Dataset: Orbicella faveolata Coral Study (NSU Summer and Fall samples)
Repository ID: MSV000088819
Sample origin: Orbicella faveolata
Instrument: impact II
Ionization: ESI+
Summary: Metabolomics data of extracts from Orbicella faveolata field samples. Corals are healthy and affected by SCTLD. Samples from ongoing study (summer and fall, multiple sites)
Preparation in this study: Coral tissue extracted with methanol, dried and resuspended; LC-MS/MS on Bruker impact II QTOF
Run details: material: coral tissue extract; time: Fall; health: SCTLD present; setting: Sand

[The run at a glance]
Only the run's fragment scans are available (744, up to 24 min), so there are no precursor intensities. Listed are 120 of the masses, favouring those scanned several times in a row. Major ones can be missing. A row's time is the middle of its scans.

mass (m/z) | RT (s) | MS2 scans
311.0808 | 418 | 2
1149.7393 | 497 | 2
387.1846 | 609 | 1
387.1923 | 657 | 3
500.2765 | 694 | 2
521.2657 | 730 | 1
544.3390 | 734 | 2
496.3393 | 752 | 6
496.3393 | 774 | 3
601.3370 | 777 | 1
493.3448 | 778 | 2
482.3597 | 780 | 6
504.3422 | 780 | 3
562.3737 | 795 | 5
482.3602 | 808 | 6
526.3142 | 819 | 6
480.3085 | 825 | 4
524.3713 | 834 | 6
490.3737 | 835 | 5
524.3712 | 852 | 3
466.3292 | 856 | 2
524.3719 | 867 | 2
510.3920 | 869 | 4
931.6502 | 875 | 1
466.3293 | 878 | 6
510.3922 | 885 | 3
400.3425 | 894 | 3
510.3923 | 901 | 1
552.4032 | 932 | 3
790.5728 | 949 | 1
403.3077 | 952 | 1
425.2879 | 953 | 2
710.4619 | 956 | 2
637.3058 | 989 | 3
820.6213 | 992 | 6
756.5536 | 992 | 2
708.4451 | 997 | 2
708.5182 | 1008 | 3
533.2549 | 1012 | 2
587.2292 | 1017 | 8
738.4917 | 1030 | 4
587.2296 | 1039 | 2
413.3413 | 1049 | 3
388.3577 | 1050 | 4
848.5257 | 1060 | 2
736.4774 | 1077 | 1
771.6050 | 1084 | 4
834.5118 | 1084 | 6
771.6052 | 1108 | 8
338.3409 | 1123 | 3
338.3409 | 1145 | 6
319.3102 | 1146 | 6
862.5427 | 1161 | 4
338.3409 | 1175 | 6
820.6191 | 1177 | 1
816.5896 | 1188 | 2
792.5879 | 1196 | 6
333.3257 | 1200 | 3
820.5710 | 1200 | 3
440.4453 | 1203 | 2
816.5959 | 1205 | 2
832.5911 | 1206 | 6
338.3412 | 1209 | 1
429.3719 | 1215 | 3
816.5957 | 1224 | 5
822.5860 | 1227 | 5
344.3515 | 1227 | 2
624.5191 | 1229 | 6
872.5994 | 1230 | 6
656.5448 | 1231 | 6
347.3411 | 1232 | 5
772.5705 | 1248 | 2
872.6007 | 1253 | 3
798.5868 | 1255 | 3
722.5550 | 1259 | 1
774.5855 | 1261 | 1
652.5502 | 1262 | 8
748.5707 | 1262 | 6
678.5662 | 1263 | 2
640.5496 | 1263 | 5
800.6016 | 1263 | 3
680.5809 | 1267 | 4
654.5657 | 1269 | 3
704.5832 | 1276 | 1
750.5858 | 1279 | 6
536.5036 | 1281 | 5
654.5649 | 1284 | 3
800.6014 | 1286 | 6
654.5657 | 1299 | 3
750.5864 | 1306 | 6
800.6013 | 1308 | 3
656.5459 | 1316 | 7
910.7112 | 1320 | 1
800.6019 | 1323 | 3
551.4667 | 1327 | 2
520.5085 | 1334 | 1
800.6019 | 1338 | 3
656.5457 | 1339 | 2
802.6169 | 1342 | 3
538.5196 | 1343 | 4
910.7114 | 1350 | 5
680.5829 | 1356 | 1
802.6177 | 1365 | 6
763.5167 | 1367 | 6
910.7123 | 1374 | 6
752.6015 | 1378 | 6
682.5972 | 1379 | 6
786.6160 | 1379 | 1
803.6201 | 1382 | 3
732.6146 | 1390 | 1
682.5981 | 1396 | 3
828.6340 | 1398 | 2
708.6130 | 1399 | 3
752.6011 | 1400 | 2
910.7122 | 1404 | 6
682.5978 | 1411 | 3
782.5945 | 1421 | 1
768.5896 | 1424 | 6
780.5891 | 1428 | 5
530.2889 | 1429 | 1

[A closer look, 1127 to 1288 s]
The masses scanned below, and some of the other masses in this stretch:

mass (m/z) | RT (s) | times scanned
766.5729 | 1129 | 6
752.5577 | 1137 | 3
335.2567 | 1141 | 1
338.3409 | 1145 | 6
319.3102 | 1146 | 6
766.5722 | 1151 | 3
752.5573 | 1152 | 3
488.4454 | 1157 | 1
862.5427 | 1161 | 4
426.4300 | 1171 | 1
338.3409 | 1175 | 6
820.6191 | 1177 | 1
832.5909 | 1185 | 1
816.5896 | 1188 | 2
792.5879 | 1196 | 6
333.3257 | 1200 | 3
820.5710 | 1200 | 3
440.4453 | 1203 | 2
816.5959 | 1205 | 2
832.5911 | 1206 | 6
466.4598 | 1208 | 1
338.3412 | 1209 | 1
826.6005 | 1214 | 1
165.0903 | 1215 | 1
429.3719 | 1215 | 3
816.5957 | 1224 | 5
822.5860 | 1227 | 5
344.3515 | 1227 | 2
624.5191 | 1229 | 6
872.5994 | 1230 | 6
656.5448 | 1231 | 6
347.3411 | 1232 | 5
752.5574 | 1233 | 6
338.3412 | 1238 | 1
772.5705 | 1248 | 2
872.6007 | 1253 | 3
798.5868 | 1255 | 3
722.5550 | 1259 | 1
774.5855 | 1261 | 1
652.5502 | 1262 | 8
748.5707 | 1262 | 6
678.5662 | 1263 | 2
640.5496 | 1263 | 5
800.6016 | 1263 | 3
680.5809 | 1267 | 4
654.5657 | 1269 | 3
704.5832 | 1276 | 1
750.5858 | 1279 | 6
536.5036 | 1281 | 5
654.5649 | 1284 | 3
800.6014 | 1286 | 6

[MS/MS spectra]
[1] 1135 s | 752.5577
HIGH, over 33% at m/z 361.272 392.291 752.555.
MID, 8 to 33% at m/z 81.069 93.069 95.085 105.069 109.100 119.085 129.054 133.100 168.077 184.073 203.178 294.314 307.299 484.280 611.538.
Ion formula C43H79NO7P+; adduct and structure open.
Assigned peaks: 81.069 = C6H9+; 93.069 = C7H9+; 95.085 = C7H11+; 105.069 = C8H9+; 109.100 = C8H13+; 119.085 = C9H11+; 129.054 = C6H9O3+; 133.100 = C10H13+; 168.077 = C5H15NO3P+; 203.178 = C15H23+; 294.314 = C20H40N+; 307.299 = C21H39O+; 361.272 = C23H37O3+; 392.291 = C20H43NO4P+; 484.280 = C25H43NO6P+; 611.538 = C41H71O3+ (loss of C2H8NO4P); 752.555 = precursor

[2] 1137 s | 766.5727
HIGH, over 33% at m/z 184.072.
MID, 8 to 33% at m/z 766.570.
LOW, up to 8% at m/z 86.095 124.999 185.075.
Level 3: PC O-36:5 | C44H80NO7P | [M+H]+.
Assigned peaks: 86.095 = C5H12N+; 124.999 = C2H6O4P+; 766.570 = precursor

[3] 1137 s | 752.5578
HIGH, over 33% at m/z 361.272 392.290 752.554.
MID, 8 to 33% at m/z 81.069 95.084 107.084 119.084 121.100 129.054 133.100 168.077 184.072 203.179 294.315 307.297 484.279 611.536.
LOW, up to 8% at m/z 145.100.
Ion formula C43H79NO7P+; adduct and structure open. Class: Glycerophospholipids.
Assigned peaks: 81.069 = C6H9+; 95.084 = C7H11+; 107.084 = C8H11+; 119.084 = C9H11+; 121.100 = C9H13+; 129.054 = C6H9O3+; 133.100 = C10H13+; 145.100 = C11H13+; 168.077 = C5H15NO3P+; 203.179 = C15H23+; 294.315 = C20H40N+; 307.297 = C21H39O+; 361.272 = C23H37O3+; 392.290 = C20H43NO4P+; 484.279 = C25H43NO6P+; 611.536 = C41H71O3+ (loss of C2H8NO4P); 752.554 = precursor

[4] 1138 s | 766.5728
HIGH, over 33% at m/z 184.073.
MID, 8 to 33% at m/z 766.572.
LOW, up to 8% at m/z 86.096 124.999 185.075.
[M+H]+ of PC O-36:5, C44H80NO7P (rule-based lipid annotation).
Assigned peaks: 86.096 = C5H12N+; 124.999 = C2H6O4P+; 766.572 = precursor

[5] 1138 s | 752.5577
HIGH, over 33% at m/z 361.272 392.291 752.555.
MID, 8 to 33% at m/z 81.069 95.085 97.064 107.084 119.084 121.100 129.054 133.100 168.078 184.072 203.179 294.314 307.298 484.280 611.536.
Ion formula C43H79NO7P+; adduct and structure open.
Assigned peaks: 81.069 = C6H9+; 95.085 = C7H11+; 97.064 = C6H9O+; 107.084 = C8H11+; 119.084 = C9H11+; 121.100 = C9H13+; 129.054 = C6H9O3+; 133.100 = C10H13+; 168.078 = C5H15NO3P+; 203.179 = C15H23+; 294.314 = C20H40N+; 307.298 = C21H39O+; 361.272 = C23H37O3+; 392.291 = C20H43NO4P+; 484.280 = C25H43NO6P+; 611.536 = C41H71O3+ (loss of C2H8NO4P); 752.555 = precursor

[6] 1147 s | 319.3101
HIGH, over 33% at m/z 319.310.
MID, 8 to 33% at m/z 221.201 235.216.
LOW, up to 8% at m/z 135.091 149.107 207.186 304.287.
Ion formula probably C21H39N2+.
Assigned peaks: 135.091 = C8H11N2+ (loss of C13H28); 149.107 = C9H13N2+ (loss of C12H26); 207.186 = C13H23N2+ (loss of C8H16); 221.201 = C14H25N2+ (loss of C7H14); 235.216 = C15H27N2+ (loss of C6H12); 304.287 = C20H36N2+•; 319.310 = precursor

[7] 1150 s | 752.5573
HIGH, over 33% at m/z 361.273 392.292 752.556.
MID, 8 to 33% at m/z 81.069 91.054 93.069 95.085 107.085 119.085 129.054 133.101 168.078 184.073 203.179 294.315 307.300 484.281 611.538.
Ion formula C43H79NO7P+; adduct and structure open. Class: Glycerophospholipids.
Assigned peaks: 81.069 = C6H9+; 91.054 = C7H7+; 93.069 = C7H9+; 95.085 = C7H11+; 107.085 = C8H11+; 119.085 = C9H11+; 129.054 = C6H9O3+; 133.101 = C10H13+; 168.078 = C5H15NO3P+; 203.179 = C15H23+; 294.315 = C20H40N+; 307.300 = C21H39O+; 361.273 = C23H37O3+; 484.281 = C25H43NO6P+; 611.538 = C41H71O3+ (loss of C2H8NO4P); 752.556 = precursor

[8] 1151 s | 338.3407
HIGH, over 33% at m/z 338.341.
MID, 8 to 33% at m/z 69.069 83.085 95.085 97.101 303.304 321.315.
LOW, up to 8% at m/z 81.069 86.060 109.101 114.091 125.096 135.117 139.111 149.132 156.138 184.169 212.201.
[M+H]+ of C22H43NO. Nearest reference: FA 22:1 amide; the fit is partial. The chain is known only by its carbons and double bonds.
Assigned peaks: 69.069 = C5H9+; 81.069 = C6H9+; 83.085 = C6H11+; 95.085 = C7H11+; 97.101 = C7H13+; 109.101 = C8H13+; 114.091 = C6H12NO+; 135.117 = C10H15+; 149.132 = C11H17+; 303.304 = C22H39+ (loss of H2O + NH3); 321.315 = C22H41O+ (loss of NH3); 338.341 = precursor

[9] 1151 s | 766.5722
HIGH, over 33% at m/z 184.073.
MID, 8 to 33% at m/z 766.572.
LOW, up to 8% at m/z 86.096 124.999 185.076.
Level 3: PC O-36:5 | C44H80NO7P | [M+H]+.
Assigned peaks: 86.096 = C5H12N+; 124.999 = C2H6O4P+; 766.572 = precursor

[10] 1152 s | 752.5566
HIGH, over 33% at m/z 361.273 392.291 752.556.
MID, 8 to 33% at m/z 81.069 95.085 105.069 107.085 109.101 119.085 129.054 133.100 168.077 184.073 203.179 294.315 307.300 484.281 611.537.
Ion formula C43H79NO7P+; adduct and structure open.
Assigned peaks: 81.069 = C6H9+; 95.085 = C7H11+; 105.069 = C8H9+; 107.085 = C8H11+; 109.101 = C8H13+; 119.085 = C9H11+; 129.054 = C6H9O3+; 133.100 = C10H13+; 168.077 = C5H15NO3P+; 203.179 = C15H23+; 294.315 = C20H40N+; 307.300 = C21H39O+; 361.273 = C23H37O3+; 484.281 = C25H43NO6P+; 611.537 = C41H71O3+ (loss of C2H8NO4P); 752.556 = precursor

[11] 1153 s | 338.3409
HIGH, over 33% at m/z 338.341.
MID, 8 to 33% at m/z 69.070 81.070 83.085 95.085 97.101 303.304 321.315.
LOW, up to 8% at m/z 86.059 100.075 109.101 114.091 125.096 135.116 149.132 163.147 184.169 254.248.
[M+H]+ of C22H43NO. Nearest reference: FA 22:1 amide; the fit is partial.
Assigned peaks: 69.070 = C5H9+; 81.070 = C6H9+; 83.085 = C6H11+; 95.085 = C7H11+; 97.101 = C7H13+; 100.075 = C5H10NO+; 109.101 = C8H13+; 114.091 = C6H12NO+; 135.116 = C10H15+; 149.132 = C11H17+; 303.304 = C22H39+ (loss of H2O + NH3); 321.315 = C22H41O+ (loss of NH3); 338.341 = precursor

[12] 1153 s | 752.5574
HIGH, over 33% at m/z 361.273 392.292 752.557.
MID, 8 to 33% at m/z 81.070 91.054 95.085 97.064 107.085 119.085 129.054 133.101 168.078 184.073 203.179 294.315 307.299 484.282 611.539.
Ion formula C43H79NO7P+; adduct and structure open.
Assigned peaks: 81.070 = C6H9+; 91.054 = C7H7+; 95.085 = C7H11+; 97.064 = C6H9O+; 107.085 = C8H11+; 119.085 = C9H11+; 129.054 = C6H9O3+; 133.101 = C10H13+; 168.078 = C5H15NO3P+; 203.179 = C15H23+; 294.315 = C20H40N+; 307.299 = C21H39O+; 361.273 = C23H37O3+; 484.282 = C25H43NO6P+; 611.539 = C41H71O3+ (loss of C2H8NO4P); 752.557 = precursor

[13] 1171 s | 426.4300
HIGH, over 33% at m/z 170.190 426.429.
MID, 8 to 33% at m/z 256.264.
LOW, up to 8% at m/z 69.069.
Ion formula C27H56NO2+; adduct and structure open.
Assigned peaks: 170.190 = C11H24N+; 256.264 = C16H34NO+ (loss of C11H22O); 426.429 = precursor
Structure candidates for C27H55NO2 [M+H]+, most likely first: heptadecan-9-yl 10-aminodecanoate, CCCCCCCCC(CCCCCCCC)OC(=O)CCCCCCCCCN 0.21; nonadecan-10-yl 8-aminooctanoate, CCCCCCCCCC(CCCCCCCCC)OC(=O)CCCCCCCN 0.10; pentyl 2-(didecylamino)acetate, CCCCCCCCCCN(CCCCCCCCCC)CC(=O)OCCCCC 0.04; other 0.65

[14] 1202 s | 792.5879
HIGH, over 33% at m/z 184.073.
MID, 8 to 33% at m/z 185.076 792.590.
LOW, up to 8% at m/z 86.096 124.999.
ether phosphatidylcholine; PC O-38:6; C46H82NO7P; [M+H]+.
Assigned peaks: 86.096 = C5H12N+; 124.999 = C2H6O4P+; 792.590 = precursor

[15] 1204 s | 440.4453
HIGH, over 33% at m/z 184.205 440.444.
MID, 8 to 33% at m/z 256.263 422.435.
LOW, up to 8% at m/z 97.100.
C28H58NO2+; most likely C28H57NO2 as [M+H]+. No structure assigned.
Assigned peaks: 97.100 = C7H13+; 184.205 = C12H26N+; 256.263 = C16H34NO+ (loss of C12H24O); 422.435 = C28H56NO+ (loss of H2O); 440.444 = precursor

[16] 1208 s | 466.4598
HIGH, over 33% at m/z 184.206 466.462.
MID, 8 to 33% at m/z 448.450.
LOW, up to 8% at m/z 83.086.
C30H60NO2+; most likely C30H59NO2 as [M+H]+. No structure assigned. Class: Fatty Acyls.
Assigned peaks: 83.086 = C6H11+; 184.206 = C12H26N+; 448.450 = C30H58NO+ (loss of H2O); 466.462 = precursor

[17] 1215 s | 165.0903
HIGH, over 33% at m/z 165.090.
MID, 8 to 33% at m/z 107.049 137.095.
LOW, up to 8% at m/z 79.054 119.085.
Ion formula C10H13O2+; adduct and structure open. May be an in-source fragment.
Assigned peaks: 79.054 = C6H7+ (loss of C4H6O2); 107.049 = C7H7O+ (loss of C3H6O); 119.085 = C9H11+ (loss of CH2O2); 137.095 = C9H13O+ (loss of CO); 165.090 = precursor

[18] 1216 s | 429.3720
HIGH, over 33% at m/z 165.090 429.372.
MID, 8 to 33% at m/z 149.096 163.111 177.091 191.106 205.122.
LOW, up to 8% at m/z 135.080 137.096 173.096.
Ion formula probably C29H49O2+.
Assigned peaks: 137.096 = C9H13O+; 149.096 = C10H13O+; 163.111 = C11H15O+; 165.090 = C10H13O2+; 177.091 = C11H13O2+; 191.106 = C12H15O2+; 205.122 = C13H17O2+; 429.372 = precursor

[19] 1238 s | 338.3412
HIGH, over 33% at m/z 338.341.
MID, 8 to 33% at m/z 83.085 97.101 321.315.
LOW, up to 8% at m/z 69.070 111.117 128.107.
C22H44NO+; most likely C22H43NO as [M+H]+. No structure assigned.
Assigned peaks: 69.070 = C5H9+; 83.085 = C6H11+; 97.101 = C7H13+; 111.117 = C8H15+; 128.107 = C7H14NO+; 321.315 = C22H41O+ (loss of NH3); 338.341 = precursor

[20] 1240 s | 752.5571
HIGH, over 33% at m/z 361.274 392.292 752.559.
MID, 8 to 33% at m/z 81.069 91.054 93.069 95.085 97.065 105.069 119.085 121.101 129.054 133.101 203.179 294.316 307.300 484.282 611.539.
PE O-38:5, C43H78NO7P, [M+H]+ (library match).
Assigned peaks: 91.054 = C7H7+; 93.069 = C7H9+; 95.085 = C7H11+; 97.065 = C6H9O+; 105.069 = C8H9+; 119.085 = C9H11+; 121.101 = C9H13+; 129.054 = C6H9O3+; 133.101 = C10H13+; 203.179 = C15H23+; 294.316 = C20H40N+; 307.300 = C21H39O+; 361.274 = C23H37O3+; 752.559 = precursor

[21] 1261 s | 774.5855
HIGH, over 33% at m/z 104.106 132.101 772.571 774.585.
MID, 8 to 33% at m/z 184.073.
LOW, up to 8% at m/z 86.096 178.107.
Ion formula probably C46H80NO8+.
Assigned peaks: 104.106 = C5H14NO+; 132.101 = C6H14NO2+; 178.107 = C7H16NO4+; 774.585 = precursor

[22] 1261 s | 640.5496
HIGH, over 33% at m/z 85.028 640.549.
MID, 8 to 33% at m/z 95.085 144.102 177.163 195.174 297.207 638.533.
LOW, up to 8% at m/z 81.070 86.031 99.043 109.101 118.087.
Formula only (level 4): ion C38H74NO6+; adduct uncertain.
Assigned peaks: 81.070 = C6H9+; 85.028 = C4H5O2+; 95.085 = C7H11+; 99.043 = C5H7O2+; 109.101 = C8H13+; 177.163 = C13H21+; 195.174 = C13H23O+; 297.207 = C20H27NO+•; 640.549 = precursor

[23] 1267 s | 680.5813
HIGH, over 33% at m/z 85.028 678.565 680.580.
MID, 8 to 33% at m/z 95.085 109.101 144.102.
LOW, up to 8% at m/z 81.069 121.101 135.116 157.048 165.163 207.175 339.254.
The ion is best explained as C41H78NO6+.
Assigned peaks: 81.069 = C6H9+; 85.028 = C4H5O2+; 95.085 = C7H11+; 109.101 = C8H13+; 121.101 = C9H13+; 135.116 = C10H15+; 165.163 = C12H21+; 339.254 = C20H35O4+; 680.580 = precursor

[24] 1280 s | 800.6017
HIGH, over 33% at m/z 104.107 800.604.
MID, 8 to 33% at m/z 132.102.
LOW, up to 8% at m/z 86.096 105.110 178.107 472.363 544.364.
Ion formula probably C48H82NO8+.
Assigned peaks: 86.096 = C5H12N+; 104.107 = C5H14NO+; 132.102 = C6H14NO2+; 178.107 = C7H16NO4+; 472.363 = C26H50NO6+; 544.364 = C32H50NO6+; 800.604 = precursor

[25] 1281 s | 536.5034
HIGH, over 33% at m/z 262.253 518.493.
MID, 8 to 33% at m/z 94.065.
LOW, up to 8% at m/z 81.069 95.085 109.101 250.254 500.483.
C34H66NO3+; most likely C34H65NO3 as [M+H]+. No structure assigned.
Assigned peaks: 81.069 = C6H9+; 94.065 = C6H8N+; 262.253 = C18H32N+; 500.483 = C34H62NO+ (loss of 2 H2O); 518.493 = C34H64NO2+ (loss of H2O)

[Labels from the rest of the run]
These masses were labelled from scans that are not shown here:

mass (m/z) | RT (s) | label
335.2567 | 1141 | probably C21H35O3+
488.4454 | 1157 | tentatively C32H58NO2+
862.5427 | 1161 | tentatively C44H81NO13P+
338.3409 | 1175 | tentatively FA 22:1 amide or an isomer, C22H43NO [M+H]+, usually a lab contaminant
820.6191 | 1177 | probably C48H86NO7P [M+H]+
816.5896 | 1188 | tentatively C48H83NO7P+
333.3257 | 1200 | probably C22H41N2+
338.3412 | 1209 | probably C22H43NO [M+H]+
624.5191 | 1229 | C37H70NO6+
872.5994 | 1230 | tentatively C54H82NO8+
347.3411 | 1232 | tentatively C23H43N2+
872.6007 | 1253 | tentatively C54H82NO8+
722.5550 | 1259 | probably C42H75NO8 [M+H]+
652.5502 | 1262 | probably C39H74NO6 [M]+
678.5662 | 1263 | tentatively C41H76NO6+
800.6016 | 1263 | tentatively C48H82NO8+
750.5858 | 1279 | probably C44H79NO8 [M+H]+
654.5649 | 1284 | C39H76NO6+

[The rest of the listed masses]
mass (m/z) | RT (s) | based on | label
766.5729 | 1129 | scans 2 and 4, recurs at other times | PC O-36:5, C44H80NO7P [M+H]+ (perhaps background, or a peak's tail)
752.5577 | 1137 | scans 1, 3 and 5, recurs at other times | C43H79NO7P+ (perhaps background, or a peak's tail)
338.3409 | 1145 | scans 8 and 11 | tentatively FA 22:1 amide or an isomer, C22H43NO [M+H]+, usually a lab contaminant
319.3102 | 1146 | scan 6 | tentatively C21H39N2+
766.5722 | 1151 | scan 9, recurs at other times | PC O-36:5, C44H80NO7P [M+H]+ (perhaps background, or a peak's tail)
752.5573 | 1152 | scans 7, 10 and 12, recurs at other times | C43H79NO7P+ (perhaps background, or a peak's tail)
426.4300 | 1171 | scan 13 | C27H56NO2+
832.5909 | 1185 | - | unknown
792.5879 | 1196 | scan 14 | PC O-38:6, C46H82NO7P [M+H]+
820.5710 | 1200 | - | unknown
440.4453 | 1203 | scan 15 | probably C28H57NO2 [M+H]+
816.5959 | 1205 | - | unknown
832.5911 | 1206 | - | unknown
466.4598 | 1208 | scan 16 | probably C30H59NO2 [M+H]+
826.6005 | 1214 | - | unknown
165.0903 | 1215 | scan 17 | C10H13O2+
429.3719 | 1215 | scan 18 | tentatively C29H49O2+
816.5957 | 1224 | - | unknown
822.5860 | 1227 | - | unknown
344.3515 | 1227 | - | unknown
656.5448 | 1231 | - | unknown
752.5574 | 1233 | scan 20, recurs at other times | putatively PE O-38:5, C43H78NO7P [M+H]+ (perhaps background, or a peak's tail)
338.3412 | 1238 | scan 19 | probably C22H43NO [M+H]+
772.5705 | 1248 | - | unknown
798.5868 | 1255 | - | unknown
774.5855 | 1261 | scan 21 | tentatively C46H80NO8+
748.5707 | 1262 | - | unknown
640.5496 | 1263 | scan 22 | C38H74NO6+
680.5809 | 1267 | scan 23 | C41H78NO6+
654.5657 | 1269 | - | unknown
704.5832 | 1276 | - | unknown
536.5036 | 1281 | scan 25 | probably C34H65NO3 [M+H]+
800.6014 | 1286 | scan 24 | tentatively C48H82NO8+